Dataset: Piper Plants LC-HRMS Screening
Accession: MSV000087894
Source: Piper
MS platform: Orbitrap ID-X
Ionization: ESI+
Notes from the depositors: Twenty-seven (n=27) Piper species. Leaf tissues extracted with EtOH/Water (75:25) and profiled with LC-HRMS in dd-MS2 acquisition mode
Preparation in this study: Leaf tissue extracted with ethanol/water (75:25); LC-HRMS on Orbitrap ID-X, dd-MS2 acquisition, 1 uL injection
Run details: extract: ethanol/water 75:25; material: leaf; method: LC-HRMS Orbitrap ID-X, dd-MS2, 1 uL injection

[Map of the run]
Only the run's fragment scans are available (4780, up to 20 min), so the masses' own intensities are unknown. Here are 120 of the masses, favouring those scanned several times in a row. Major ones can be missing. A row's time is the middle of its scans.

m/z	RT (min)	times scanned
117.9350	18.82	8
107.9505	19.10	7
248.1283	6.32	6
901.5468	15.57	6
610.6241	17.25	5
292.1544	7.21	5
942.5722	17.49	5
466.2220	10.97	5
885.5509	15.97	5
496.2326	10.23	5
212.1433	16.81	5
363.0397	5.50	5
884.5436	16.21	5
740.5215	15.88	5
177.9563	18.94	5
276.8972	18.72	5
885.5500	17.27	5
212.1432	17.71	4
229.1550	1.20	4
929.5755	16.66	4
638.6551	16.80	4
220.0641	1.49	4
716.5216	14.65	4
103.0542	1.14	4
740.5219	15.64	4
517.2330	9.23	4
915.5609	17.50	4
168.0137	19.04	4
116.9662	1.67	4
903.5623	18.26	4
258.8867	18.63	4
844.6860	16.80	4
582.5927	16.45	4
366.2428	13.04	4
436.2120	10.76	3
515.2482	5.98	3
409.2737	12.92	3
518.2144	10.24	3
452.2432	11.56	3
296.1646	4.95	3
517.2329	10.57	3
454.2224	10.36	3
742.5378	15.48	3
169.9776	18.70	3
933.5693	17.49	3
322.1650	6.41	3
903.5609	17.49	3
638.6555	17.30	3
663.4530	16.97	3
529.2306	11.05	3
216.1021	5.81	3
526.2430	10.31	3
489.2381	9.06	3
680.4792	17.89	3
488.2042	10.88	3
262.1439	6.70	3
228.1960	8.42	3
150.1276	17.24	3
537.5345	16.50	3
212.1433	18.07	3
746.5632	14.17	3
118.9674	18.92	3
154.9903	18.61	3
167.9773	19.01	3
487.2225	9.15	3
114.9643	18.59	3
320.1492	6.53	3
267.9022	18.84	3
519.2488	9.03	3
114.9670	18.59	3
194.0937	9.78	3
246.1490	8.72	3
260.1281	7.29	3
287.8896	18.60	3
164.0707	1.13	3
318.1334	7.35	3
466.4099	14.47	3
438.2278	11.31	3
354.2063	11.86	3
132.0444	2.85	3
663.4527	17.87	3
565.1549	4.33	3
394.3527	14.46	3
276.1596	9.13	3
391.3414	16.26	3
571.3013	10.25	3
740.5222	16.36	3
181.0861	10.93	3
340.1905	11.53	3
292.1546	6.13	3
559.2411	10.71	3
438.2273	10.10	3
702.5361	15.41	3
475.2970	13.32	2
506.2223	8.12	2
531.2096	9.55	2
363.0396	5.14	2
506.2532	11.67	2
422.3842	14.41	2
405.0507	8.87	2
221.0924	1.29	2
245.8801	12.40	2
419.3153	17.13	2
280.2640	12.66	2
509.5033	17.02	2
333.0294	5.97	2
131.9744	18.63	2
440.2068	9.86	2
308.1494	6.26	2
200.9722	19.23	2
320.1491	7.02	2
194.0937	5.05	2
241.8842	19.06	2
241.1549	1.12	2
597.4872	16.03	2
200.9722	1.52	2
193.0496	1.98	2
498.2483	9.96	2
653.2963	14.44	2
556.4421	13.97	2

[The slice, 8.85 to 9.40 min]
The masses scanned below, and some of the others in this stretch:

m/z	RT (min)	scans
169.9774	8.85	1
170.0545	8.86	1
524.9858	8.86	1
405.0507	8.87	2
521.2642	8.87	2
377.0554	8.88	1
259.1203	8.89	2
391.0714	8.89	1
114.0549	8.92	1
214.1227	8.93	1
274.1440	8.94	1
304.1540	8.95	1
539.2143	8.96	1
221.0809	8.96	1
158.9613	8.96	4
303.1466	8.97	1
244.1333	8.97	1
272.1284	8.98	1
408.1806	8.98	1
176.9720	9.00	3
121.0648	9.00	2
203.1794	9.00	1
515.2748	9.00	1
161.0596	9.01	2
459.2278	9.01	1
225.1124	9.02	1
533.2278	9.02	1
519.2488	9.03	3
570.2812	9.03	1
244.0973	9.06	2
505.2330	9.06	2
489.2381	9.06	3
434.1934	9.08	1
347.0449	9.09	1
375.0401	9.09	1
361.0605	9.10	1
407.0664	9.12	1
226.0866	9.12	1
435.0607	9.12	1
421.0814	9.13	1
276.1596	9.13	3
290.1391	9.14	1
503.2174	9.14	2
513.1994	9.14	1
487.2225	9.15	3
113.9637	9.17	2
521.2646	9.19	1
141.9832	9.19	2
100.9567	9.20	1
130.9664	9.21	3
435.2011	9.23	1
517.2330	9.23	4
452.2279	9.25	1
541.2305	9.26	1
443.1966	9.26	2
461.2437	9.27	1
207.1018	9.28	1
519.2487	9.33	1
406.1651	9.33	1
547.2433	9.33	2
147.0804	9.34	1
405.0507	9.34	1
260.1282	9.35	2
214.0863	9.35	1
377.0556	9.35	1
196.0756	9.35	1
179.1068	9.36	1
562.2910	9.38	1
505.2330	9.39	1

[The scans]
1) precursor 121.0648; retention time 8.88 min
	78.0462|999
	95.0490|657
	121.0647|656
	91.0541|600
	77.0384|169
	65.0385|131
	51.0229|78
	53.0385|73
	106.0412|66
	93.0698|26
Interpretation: Ion formula C8H9O+; adduct and structure open. (p = 1.00).
Peak formulas, by exact mass: m/z 51.0229 C4H3+ (loss of C4H6O); m/z 53.0385 C4H5+ (loss of C4H4O); m/z 65.0385 C5H5+ (loss of C3H4O); m/z 77.0384 C6H5+ (loss of C2H4O); m/z 78.0462 C6H6+•; m/z 91.0541 C7H7+ (loss of CH2O); m/z 95.0490 C6H7O+ (loss of C2H2); m/z 121.0647 C8H9O+ (precursor)

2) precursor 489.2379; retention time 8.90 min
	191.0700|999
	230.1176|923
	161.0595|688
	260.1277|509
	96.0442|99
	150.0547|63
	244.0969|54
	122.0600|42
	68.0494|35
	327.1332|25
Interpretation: Best ion formula, uncertain: C29H33N2O5+. (p = 0.51).
Peak formulas, by exact mass: m/z 96.0442 C5H6NO+; m/z 122.0600 C7H8NO+; m/z 150.0547 C8H8NO2+; m/z 161.0595 C10H9O2+; m/z 191.0700 C11H11O3+; m/z 230.1176 C14H16NO2+; m/z 244.0969 C14H14NO3+; m/z 260.1277 C15H18NO3+

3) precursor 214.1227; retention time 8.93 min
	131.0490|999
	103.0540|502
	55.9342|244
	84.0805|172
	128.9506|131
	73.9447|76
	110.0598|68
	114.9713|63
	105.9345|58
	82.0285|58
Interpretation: Likely formula C14H15NO ([M+H]+, ion C14H16NO+). (p = 0.98). Class: Cinnamic acids and derivatives.
Peak formulas, by exact mass: m/z 82.0285 C4H4NO+ (loss of C10H12); m/z 84.0805 C5H10N+ (loss of C9H6O); m/z 103.0540 C8H7+ (loss of C6H9NO); m/z 110.0598 C6H8NO+ (loss of C8H8); m/z 131.0490 C9H7O+ (loss of C5H9N)
Possible structures for C14H15NO [M+H]+ (probability): 1-(3,4-dihydro-2H-pyridin-1-yl)-3-phenylprop-2-en-1-one, O=C(C=Cc1ccccc1)N1C=CCCC1 26%; not listed 74%

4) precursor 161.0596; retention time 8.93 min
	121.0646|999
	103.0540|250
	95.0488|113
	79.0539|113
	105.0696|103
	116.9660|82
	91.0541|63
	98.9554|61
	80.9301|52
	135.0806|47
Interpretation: Ion formula C10H9O2+; adduct and structure open. (p = 0.95).
Peak formulas, by exact mass: m/z 79.0539 C6H7+ (loss of C4H2O2); m/z 91.0541 C7H7+ (loss of C3H2O2); m/z 95.0488 C6H7O+ (loss of C4H2O); m/z 103.0540 C8H7+ (loss of C2H2O2); m/z 105.0696 C8H9+ (loss of C2O2)

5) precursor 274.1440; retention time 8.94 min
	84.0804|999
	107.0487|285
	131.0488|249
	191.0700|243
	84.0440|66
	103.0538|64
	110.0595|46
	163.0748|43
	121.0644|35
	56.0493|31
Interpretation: Ion formula C16H20NO3+; adduct and structure open. (p = 0.98).
Peak formulas, by exact mass: m/z 84.0440 C4H6NO+ (loss of C12H14O2); m/z 84.0804 C5H10N+ (loss of C11H10O3); m/z 103.0538 C8H7+ (loss of C8H13NO3); m/z 107.0487 C7H7O+ (loss of C9H13NO2); m/z 110.0595 C6H8NO+ (loss of C10H12O2); m/z 131.0488 C9H7O+ (loss of C7H13NO2); m/z 163.0748 C10H11O2+ (loss of C6H9NO); m/z 191.0700 C11H11O3+ (loss of C5H9N)

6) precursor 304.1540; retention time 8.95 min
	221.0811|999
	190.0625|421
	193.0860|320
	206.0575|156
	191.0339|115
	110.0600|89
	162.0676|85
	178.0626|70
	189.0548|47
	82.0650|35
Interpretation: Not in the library, but it fragments like Cinoctramide (COc1cc(C=CC(=O)N2CCCCCCC2)cc(OC)c1OC) offset by -30.0470 = -C2H6. So [M+H]+ of C17H21NO4. The formula is firmer than the structure.
Peak formulas, by exact mass: m/z 82.0650 C5H8N+; m/z 110.0600 C6H8NO+ (loss of C11H14O3); m/z 189.0548 C11H9O3+ (loss of C6H13NO); m/z 190.0625 C11H10O3+•; m/z 191.0339 C10H7O4+ (loss of C7H15N); m/z 193.0860 C11H13O3+ (loss of C6H9NO); m/z 206.0575 C11H10O4+•; m/z 221.0811 C12H13O4+ (loss of C5H9N)

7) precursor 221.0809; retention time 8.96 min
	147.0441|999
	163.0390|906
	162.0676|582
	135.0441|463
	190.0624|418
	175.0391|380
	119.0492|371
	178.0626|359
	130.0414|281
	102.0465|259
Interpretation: Ion formula C12H13O4+; adduct and structure open. (p = 1.00). Class: Cinnamic acids and derivatives.
Peak formulas, by exact mass: m/z 102.0465 C8H6+•; m/z 119.0492 C8H7O+ (loss of C4H6O3); m/z 130.0414 C9H6O+•; m/z 135.0441 C8H7O2+ (loss of C4H6O2); m/z 147.0441 C9H7O2+ (loss of C3H6O2); m/z 162.0676 C10H10O2+•; m/z 163.0390 C9H7O3+ (loss of C3H6O); m/z 175.0391 C10H7O3+ (loss of C2H6O); m/z 178.0626 C10H10O3+•; m/z 190.0624 C11H10O3+•

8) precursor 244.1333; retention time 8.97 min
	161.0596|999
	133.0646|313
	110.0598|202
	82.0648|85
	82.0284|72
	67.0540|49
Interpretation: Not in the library, but it fragments like Piperlotine A (COc1ccc(C=CC(=O)N2CCCC2)cc1) offset by +12.0000 = +C. Likely C15H17NO2, observed as [M+H]+. The scaffold is a hypothesis.
Peak formulas, by exact mass: m/z 67.0540 C5H7+ (loss of C10H11NO2); m/z 82.0648 C5H8N+ (loss of C10H10O2); m/z 110.0598 C6H8NO+ (loss of C9H10O); m/z 133.0646 C9H9O+ (loss of C6H9NO); m/z 161.0596 C10H9O2+ (loss of C5H9N)

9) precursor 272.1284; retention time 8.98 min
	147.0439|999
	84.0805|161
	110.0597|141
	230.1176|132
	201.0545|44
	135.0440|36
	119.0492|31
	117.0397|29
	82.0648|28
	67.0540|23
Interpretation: Best ion formula, uncertain: C16H18NO3+. (p = 0.85).
Peak formulas, by exact mass: m/z 84.0805 C5H10N+ (loss of C11H8O3); m/z 110.0597 C6H8NO+ (loss of C10H10O2); m/z 147.0439 C9H7O2+ (loss of C7H11NO); m/z 201.0545 C12H9O3+ (loss of C4H9N); m/z 230.1176 C14H16NO2+ (loss of C2H2O)

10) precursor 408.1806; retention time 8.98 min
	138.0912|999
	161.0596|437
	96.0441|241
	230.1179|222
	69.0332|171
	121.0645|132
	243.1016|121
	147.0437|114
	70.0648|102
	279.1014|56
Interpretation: Ion C24H26NO5+; neutral C24H25NO5, RDBE 13; structure open.
Peak formulas, by exact mass: m/z 69.0332 C4H5O+; m/z 70.0648 C4H8N+; m/z 96.0441 C5H6NO+; m/z 121.0645 C8H9O+; m/z 138.0912 C8H12NO+; m/z 147.0437 C9H7O2+; m/z 161.0596 C10H9O2+; m/z 230.1179 C14H16NO2+ (loss of C10H10O3); m/z 243.1016 C15H15O3+ (loss of C9H11NO2); m/z 279.1014 C18H15O3+ (loss of C6H11NO2)

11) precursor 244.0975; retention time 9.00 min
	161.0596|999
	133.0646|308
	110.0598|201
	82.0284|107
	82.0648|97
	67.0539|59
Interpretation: Likely formula C14H13NO3 ([M+H]+, ion C14H14NO3+). (p = 0.94). Class: Cinnamic acids and derivatives.
Peak formulas, by exact mass: m/z 67.0539 C5H7+ (loss of C9H7NO3); m/z 82.0284 C4H4NO+ (loss of C10H10O2); m/z 82.0648 C5H8N+ (loss of C9H6O3); m/z 110.0598 C6H8NO+ (loss of C8H6O2); m/z 133.0646 C9H9O+ (loss of C5H5NO2); m/z 161.0596 C10H9O2+ (loss of C4H5NO)

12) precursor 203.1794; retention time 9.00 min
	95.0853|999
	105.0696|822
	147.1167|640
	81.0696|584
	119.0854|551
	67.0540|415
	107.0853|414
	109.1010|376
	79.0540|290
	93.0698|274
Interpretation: Ion formula C15H23+; adduct and structure open. (p = 1.00).
Peak formulas, by exact mass: m/z 67.0540 C5H7+ (loss of C10H16); m/z 79.0540 C6H7+ (loss of C9H16); m/z 81.0696 C6H9+ (loss of C9H14); m/z 93.0698 C7H9+ (loss of C8H14); m/z 95.0853 C7H11+ (loss of C8H12); m/z 105.0696 C8H9+ (loss of C7H14); m/z 107.0853 C8H11+ (loss of C7H12); m/z 109.1010 C8H13+ (loss of C7H10); m/z 119.0854 C9H11+ (loss of C6H12); m/z 147.1167 C11H15+ (loss of C4H8)

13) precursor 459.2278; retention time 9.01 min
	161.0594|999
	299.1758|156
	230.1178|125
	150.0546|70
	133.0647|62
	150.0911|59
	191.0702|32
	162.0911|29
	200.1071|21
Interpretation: Ion formula C28H31N2O4+; adduct and structure open. (p = 0.91).
Peak formulas, by exact mass: m/z 133.0647 C9H9O+; m/z 150.0546 C8H8NO2+; m/z 150.0911 C9H12NO+; m/z 161.0594 C10H9O2+; m/z 230.1178 C14H16NO2+; m/z 299.1758 C18H23N2O2+ (loss of C10H8O2)
Possible structures for C14H15NO2 [2M+H]+ (probability): COc1ccc(C=CC(=O)N2C=CCC2)cc1 (in silico) 15%; 3-(4-methoxyphenyl)-N-methyl-N-prop-2-ynylprop-2-enamide, C#CCN(C)C(=O)C=Cc1ccc(OC)cc1 6%; not listed 79%

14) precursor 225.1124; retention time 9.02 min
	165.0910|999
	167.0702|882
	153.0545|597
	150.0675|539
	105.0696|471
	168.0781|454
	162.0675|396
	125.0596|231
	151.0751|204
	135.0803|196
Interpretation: Ion formula C12H17O4+; adduct and structure open. (p = 1.00). Class: Benzene and substituted derivatives.
Peak formulas, by exact mass: m/z 105.0696 C8H9+ (loss of C4H8O4); m/z 125.0596 C7H9O2+ (loss of C5H8O2); m/z 135.0803 C9H11O+ (loss of C3H6O3); m/z 150.0675 C9H10O2+•; m/z 151.0751 C9H11O2+ (loss of C3H6O2); m/z 153.0545 C8H9O3+ (loss of C4H8O); m/z 162.0675 C10H10O2+•; m/z 165.0910 C10H13O2+ (loss of C2H4O2); m/z 167.0702 C9H11O3+ (loss of C3H6O); m/z 168.0781 C9H12O3+•

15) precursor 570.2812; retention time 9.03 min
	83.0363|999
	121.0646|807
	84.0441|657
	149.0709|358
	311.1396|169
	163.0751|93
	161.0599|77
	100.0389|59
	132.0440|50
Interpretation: By mass alone: 121.0646 C8H9O+, 100.0389 C4H6NO2+, 84.0441 C4H6NO+. Tentative formulas, best first: C30H40N3O8+, score 0.38.

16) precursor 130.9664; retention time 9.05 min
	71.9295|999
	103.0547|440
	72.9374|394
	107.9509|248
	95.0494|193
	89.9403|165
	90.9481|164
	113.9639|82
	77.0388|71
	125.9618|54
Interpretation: Reads as inorganic or metal-containing ion. (p = 0.80)

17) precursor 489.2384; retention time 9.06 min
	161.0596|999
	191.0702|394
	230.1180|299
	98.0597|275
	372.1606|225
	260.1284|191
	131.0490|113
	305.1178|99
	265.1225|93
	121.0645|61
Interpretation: Best ion formula, uncertain: C29H33N2O5+. (p = 0.51).
Peak formulas, by exact mass: m/z 98.0597 C5H8NO+; m/z 121.0645 C8H9O+; m/z 131.0490 C9H7O+; m/z 161.0596 C10H9O2+; m/z 191.0702 C11H11O3+; m/z 230.1180 C14H16NO2+; m/z 260.1284 C15H18NO3+; m/z 265.1225 C18H17O2+; m/z 372.1606 C27H20N2+•

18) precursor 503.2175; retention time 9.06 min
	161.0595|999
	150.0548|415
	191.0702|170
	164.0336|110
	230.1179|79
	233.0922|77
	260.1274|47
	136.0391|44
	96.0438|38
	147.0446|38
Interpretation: Best ion formula, uncertain: C29H31N2O6+. (p = 0.75).
Peak formulas, by exact mass: m/z 136.0391 C7H6NO2+; m/z 150.0548 C8H8NO2+; m/z 161.0595 C10H9O2+; m/z 164.0336 C8H6NO3+; m/z 191.0702 C11H11O3+; m/z 230.1179 C14H16NO2+; m/z 233.0922 C12H13N2O3+; m/z 260.1274 C15H18NO3+

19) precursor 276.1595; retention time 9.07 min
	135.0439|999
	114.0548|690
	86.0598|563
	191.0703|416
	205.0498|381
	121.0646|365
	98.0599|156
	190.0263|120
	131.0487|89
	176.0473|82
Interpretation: Likely formula C16H21NO3 ([M+H]+, ion C16H22NO3+). (p = 0.86).
Peak formulas, by exact mass: m/z 86.0598 C4H8NO+ (loss of C12H14O2); m/z 98.0599 C5H8NO+ (loss of C11H14O2); m/z 114.0548 C5H8NO2+ (loss of C11H14O); m/z 121.0646 C8H9O+ (loss of C8H13NO2); m/z 131.0487 C9H7O+ (loss of C7H15NO2); m/z 135.0439 C8H7O2+ (loss of C8H15NO); m/z 191.0703 C11H11O3+ (loss of C5H11N)

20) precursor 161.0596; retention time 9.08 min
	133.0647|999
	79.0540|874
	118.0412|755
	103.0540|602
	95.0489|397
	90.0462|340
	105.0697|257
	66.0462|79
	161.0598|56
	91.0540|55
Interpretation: Ion formula C10H9O2+; adduct and structure open. (p = 0.99).
Peak formulas, by exact mass: m/z 79.0540 C6H7+ (loss of C4H2O2); m/z 90.0462 C7H6+•; m/z 91.0540 C7H7+ (loss of C3H2O2); m/z 95.0489 C6H7O+ (loss of C4H2O); m/z 103.0540 C8H7+ (loss of C2H2O2); m/z 105.0697 C8H9+ (loss of C2O2); m/z 118.0412 C8H6O+•; m/z 133.0647 C9H9O+ (loss of CO); m/z 161.0598 C10H9O2+ (precursor)

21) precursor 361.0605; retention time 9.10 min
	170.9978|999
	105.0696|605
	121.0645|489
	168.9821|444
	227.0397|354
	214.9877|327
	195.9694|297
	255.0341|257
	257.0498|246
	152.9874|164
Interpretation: By mass alone: 121.0645 C8H9O+, 105.0696 C8H9+. Tentative formulas, best first: C15H13N4O5S+, score 0.31.

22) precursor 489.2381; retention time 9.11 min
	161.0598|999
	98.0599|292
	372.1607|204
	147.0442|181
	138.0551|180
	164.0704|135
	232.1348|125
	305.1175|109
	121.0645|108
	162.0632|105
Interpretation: Best ion formula, uncertain: C29H33N2O5+. Another ion of the same compound would help confirm this. (p = 0.58).
Peak formulas, by exact mass: m/z 98.0599 C5H8NO+; m/z 121.0645 C8H9O+; m/z 138.0551 C7H8NO2+; m/z 147.0442 C9H7O2+; m/z 161.0598 C10H9O2+; m/z 164.0704 C9H10NO2+; m/z 305.1175 C20H17O3+ (loss of C9H16N2O2); m/z 372.1607 C27H20N2+•

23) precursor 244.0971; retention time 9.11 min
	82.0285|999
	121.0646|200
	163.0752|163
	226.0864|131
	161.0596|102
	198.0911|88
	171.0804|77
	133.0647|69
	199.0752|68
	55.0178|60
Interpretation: Likely formula C14H13NO3 ([M+H]+, ion C14H14NO3+). (p = 0.95).
Peak formulas, by exact mass: m/z 55.0178 C3H3O+ (loss of C11H11NO2); m/z 82.0285 C4H4NO+ (loss of C10H10O2); m/z 121.0646 C8H9O+ (loss of C6H5NO2); m/z 133.0647 C9H9O+ (loss of C5H5NO2); m/z 161.0596 C10H9O2+ (loss of C4H5NO); m/z 163.0752 C10H11O2+ (loss of C4H3NO); m/z 171.0804 C12H11O+ (loss of C2H3NO2); m/z 198.0911 C13H12NO+ (loss of CH2O2); m/z 199.0752 C13H11O2+ (loss of CH3NO); m/z 226.0864 C14H12NO2+ (loss of H2O)

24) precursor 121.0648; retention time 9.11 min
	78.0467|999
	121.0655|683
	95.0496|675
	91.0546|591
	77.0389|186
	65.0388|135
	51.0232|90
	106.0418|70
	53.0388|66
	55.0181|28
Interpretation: Ion formula C8H9O+; adduct and structure open. (p = 1.00).
Peak formulas, by exact mass: m/z 51.0232 C4H3+ (loss of C4H6O); m/z 53.0388 C4H5+ (loss of C4H4O); m/z 65.0388 C5H5+ (loss of C3H4O); m/z 77.0389 C6H5+ (loss of C2H4O); m/z 78.0467 C6H6+•; m/z 91.0546 C7H7+ (loss of CH2O); m/z 95.0496 C6H7O+ (loss of C2H2); m/z 121.0655 C8H9O+ (precursor)

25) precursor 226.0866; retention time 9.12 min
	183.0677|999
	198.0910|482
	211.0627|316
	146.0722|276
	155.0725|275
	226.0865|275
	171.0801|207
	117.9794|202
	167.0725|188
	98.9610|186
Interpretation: Likely formula C14H11NO2 ([M+H]+, ion C14H12NO2+). (p = 0.82).
Peak formulas, by exact mass: m/z 146.0722 C10H10O+•; m/z 155.0725 C11H9N+•; m/z 167.0725 C12H9N+•; m/z 171.0801 C12H11O+ (loss of C2HNO); m/z 183.0677 C12H9NO+•; m/z 198.0910 C13H12NO+ (loss of CO); m/z 211.0627 C13H9NO2+•; m/z 226.0865 C14H12NO2+ (precursor)

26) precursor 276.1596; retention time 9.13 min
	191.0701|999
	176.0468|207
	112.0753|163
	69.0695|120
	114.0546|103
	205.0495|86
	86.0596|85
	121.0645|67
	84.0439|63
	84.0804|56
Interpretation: Likely formula C16H21NO3 ([M+H]+, ion C16H22NO3+). (p = 0.95). Class: Cinnamic acids and derivatives.
Peak formulas, by exact mass: m/z 69.0695 C5H9+; m/z 84.0439 C4H6NO+ (loss of C12H16O2); m/z 84.0804 C5H10N+ (loss of C11H12O3); m/z 86.0596 C4H8NO+ (loss of C12H14O2); m/z 112.0753 C6H10NO+ (loss of C10H12O2); m/z 114.0546 C5H8NO2+ (loss of C11H14O); m/z 121.0645 C8H9O+ (loss of C8H13NO2); m/z 176.0468 C10H8O3+•; m/z 191.0701 C11H11O3+ (loss of C5H11N)

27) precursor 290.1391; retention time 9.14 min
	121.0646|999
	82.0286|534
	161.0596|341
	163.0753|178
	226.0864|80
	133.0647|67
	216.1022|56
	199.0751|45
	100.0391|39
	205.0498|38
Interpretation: Likely formula C16H19NO4 ([M+H]+, ion C16H20NO4+). (p = 0.92).
Peak formulas, by exact mass: m/z 82.0286 C4H4NO+; m/z 121.0646 C8H9O+ (loss of C8H11NO3); m/z 133.0647 C9H9O+ (loss of C7H11NO3); m/z 161.0596 C10H9O2+ (loss of C6H11NO2); m/z 163.0753 C10H11O2+ (loss of C6H9NO2); m/z 199.0751 C13H11O2+ (loss of C3H9NO2); m/z 216.1022 C13H14NO2+ (loss of C3H6O2); m/z 226.0864 C14H12NO2+

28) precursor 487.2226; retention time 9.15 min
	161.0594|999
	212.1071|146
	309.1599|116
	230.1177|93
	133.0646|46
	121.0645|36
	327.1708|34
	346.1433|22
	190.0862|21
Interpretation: Ion formula C29H31N2O5+; adduct and structure open. (p = 0.94).
Peak formulas, by exact mass: m/z 133.0646 C9H9O+; m/z 161.0594 C10H9O2+; m/z 212.1071 C14H14NO+; m/z 230.1177 C14H16NO2+; m/z 309.1599 C19H21N2O2+ (loss of C10H10O3)

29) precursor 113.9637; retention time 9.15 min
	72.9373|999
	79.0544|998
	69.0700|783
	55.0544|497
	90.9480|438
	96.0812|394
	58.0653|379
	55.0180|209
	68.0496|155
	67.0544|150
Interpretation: No annotation.

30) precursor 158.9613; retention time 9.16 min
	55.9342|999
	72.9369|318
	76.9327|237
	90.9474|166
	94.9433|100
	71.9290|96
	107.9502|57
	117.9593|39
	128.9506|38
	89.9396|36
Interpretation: Reads as salt cluster ion. (p = 0.80)

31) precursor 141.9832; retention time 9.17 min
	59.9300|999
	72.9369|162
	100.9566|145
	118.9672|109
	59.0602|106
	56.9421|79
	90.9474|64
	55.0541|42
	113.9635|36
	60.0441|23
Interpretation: Reads as inorganic or metal-containing ion. (p = 0.80)

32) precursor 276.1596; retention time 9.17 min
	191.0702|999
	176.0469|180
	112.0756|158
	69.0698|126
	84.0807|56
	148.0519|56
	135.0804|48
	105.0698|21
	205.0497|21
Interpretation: Likely formula C16H21NO3 ([M+H]+, ion C16H22NO3+). (p = 0.93). Class: Cinnamic acids and derivatives.
Peak formulas, by exact mass: m/z 69.0698 C5H9+; m/z 84.0807 C5H10N+ (loss of C11H12O3); m/z 112.0756 C6H10NO+ (loss of C10H12O2); m/z 135.0804 C9H11O+ (loss of C7H11NO2); m/z 176.0469 C10H8O3+•; m/z 191.0702 C11H11O3+ (loss of C5H11N)

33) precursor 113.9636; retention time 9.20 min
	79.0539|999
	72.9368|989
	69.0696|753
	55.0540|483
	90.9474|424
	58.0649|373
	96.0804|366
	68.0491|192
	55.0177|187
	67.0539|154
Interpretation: Unknown.

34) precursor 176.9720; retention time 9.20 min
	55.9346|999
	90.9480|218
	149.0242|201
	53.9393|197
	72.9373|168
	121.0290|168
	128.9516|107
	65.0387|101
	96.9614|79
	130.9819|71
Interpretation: Reads as inorganic or metal-containing ion. (p = 0.80)

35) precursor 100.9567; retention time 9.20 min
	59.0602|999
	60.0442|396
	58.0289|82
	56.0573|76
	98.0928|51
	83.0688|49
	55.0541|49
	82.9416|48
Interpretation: No confident match or formula.

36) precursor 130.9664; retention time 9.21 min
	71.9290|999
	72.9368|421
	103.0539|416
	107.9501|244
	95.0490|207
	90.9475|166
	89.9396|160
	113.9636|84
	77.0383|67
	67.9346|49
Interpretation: Reads as inorganic or metal-containing ion. (p = 0.80)

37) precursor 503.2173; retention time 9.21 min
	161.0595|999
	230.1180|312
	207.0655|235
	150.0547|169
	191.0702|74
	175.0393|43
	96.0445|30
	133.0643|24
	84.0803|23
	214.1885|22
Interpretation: Best ion formula, uncertain: C29H31N2O6+. (p = 0.75).
Peak formulas, by exact mass: m/z 150.0547 C8H8NO2+; m/z 161.0595 C10H9O2+; m/z 175.0393 C10H7O3+; m/z 191.0702 C11H11O3+; m/z 207.0655 C11H11O4+; m/z 230.1180 C14H16NO2+

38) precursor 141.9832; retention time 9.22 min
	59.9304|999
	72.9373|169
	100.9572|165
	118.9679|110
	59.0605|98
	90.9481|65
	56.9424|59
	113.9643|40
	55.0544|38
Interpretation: Reads as inorganic or metal-containing ion. (p = 0.80)

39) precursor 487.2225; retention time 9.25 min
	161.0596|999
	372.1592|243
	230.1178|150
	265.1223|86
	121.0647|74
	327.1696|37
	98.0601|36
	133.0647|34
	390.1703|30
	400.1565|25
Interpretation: Ion formula C29H31N2O5+; adduct and structure open. (p = 0.94).
Peak formulas, by exact mass: m/z 121.0647 C8H9O+; m/z 161.0596 C10H9O2+; m/z 230.1178 C14H16NO2+; m/z 265.1223 C18H17O2+; m/z 372.1592 C24H22NO3+ (loss of C5H9NO2)

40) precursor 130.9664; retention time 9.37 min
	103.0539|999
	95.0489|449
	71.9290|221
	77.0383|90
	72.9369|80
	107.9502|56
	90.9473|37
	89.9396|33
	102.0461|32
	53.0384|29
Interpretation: Reads as inorganic or metal-containing ion. This scan alone may not settle the call. (p = 0.78)

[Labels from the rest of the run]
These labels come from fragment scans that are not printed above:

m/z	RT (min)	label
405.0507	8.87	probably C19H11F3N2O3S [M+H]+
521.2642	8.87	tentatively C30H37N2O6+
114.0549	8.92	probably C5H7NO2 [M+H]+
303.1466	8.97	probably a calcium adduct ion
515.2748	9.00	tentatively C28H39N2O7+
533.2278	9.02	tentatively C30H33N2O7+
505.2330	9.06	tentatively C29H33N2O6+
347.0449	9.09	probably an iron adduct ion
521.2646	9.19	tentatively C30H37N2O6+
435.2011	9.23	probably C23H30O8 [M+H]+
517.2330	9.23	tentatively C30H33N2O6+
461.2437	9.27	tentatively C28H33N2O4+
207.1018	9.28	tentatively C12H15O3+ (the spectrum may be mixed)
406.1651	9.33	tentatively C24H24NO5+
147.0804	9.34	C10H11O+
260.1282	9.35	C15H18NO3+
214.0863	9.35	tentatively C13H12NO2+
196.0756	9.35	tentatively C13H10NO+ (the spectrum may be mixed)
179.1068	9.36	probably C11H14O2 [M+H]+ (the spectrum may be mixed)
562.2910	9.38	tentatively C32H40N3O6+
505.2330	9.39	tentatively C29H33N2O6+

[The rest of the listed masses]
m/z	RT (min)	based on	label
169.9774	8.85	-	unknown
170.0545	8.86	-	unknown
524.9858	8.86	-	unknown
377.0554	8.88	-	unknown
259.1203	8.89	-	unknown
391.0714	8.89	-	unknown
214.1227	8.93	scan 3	probably C14H15NO [M+H]+
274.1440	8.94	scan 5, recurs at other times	C16H20NO3+ (perhaps background, or a peak's tail)
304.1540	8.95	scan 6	probably C17H21NO4 [M+H]+
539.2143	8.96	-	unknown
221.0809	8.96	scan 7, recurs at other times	C12H13O4+ (perhaps background, or a peak's tail)
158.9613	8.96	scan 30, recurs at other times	probably a salt cluster ion (perhaps background, or a peak's tail)
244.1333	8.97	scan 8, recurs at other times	probably C15H17NO2 [M+H]+ (perhaps background, or a peak's tail)
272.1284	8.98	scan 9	tentatively C16H18NO3+
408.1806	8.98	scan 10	C24H26NO5+
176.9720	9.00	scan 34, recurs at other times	probably an inorganic or metal-containing ion (perhaps background, or a peak's tail)
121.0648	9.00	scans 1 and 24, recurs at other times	C8H9O+ (perhaps background, or a peak's tail)
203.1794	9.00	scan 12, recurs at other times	C15H23+ (perhaps background, or a peak's tail)
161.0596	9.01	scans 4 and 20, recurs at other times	C10H9O2+ (perhaps background, or a peak's tail)
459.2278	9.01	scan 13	C28H31N2O4+
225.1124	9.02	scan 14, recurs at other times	C12H17O4+ (perhaps background, or a peak's tail)
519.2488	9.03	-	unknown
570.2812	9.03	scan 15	unknown
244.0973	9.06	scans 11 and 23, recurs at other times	probably C14H13NO3 [M+H]+ (perhaps background, or a peak's tail)
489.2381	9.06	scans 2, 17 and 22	tentatively C29H33N2O5+
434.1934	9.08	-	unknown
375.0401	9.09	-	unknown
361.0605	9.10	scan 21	unknown
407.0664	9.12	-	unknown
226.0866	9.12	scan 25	probably C14H11NO2 [M+H]+
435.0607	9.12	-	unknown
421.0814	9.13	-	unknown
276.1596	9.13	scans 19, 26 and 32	probably C16H21NO3 [M+H]+
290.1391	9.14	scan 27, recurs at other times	probably C16H19NO4 [M+H]+ (perhaps background, or a peak's tail)
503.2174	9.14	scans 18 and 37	tentatively C29H31N2O6+
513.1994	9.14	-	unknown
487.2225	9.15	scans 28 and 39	C29H31N2O5+
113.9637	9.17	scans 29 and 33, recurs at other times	unknown (perhaps background, or a peak's tail)
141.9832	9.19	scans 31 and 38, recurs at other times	probably an inorganic or metal-containing ion (perhaps background, or a peak's tail)
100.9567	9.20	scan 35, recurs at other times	unknown (perhaps background, or a peak's tail)
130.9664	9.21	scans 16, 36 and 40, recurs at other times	probably an inorganic or metal-containing ion (perhaps background, or a peak's tail)
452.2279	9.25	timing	probably [M+NH4]+ of the molecule that gives 435.2011 (C23H30O8)
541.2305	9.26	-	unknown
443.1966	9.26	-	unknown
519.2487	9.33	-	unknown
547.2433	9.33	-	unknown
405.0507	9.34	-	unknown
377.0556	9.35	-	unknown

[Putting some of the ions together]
- At 9.23 min, 2 masses probably come from one molecule, C23H30O8: 435.2011 [M+H]+ and 452.2279 [M+NH4]+.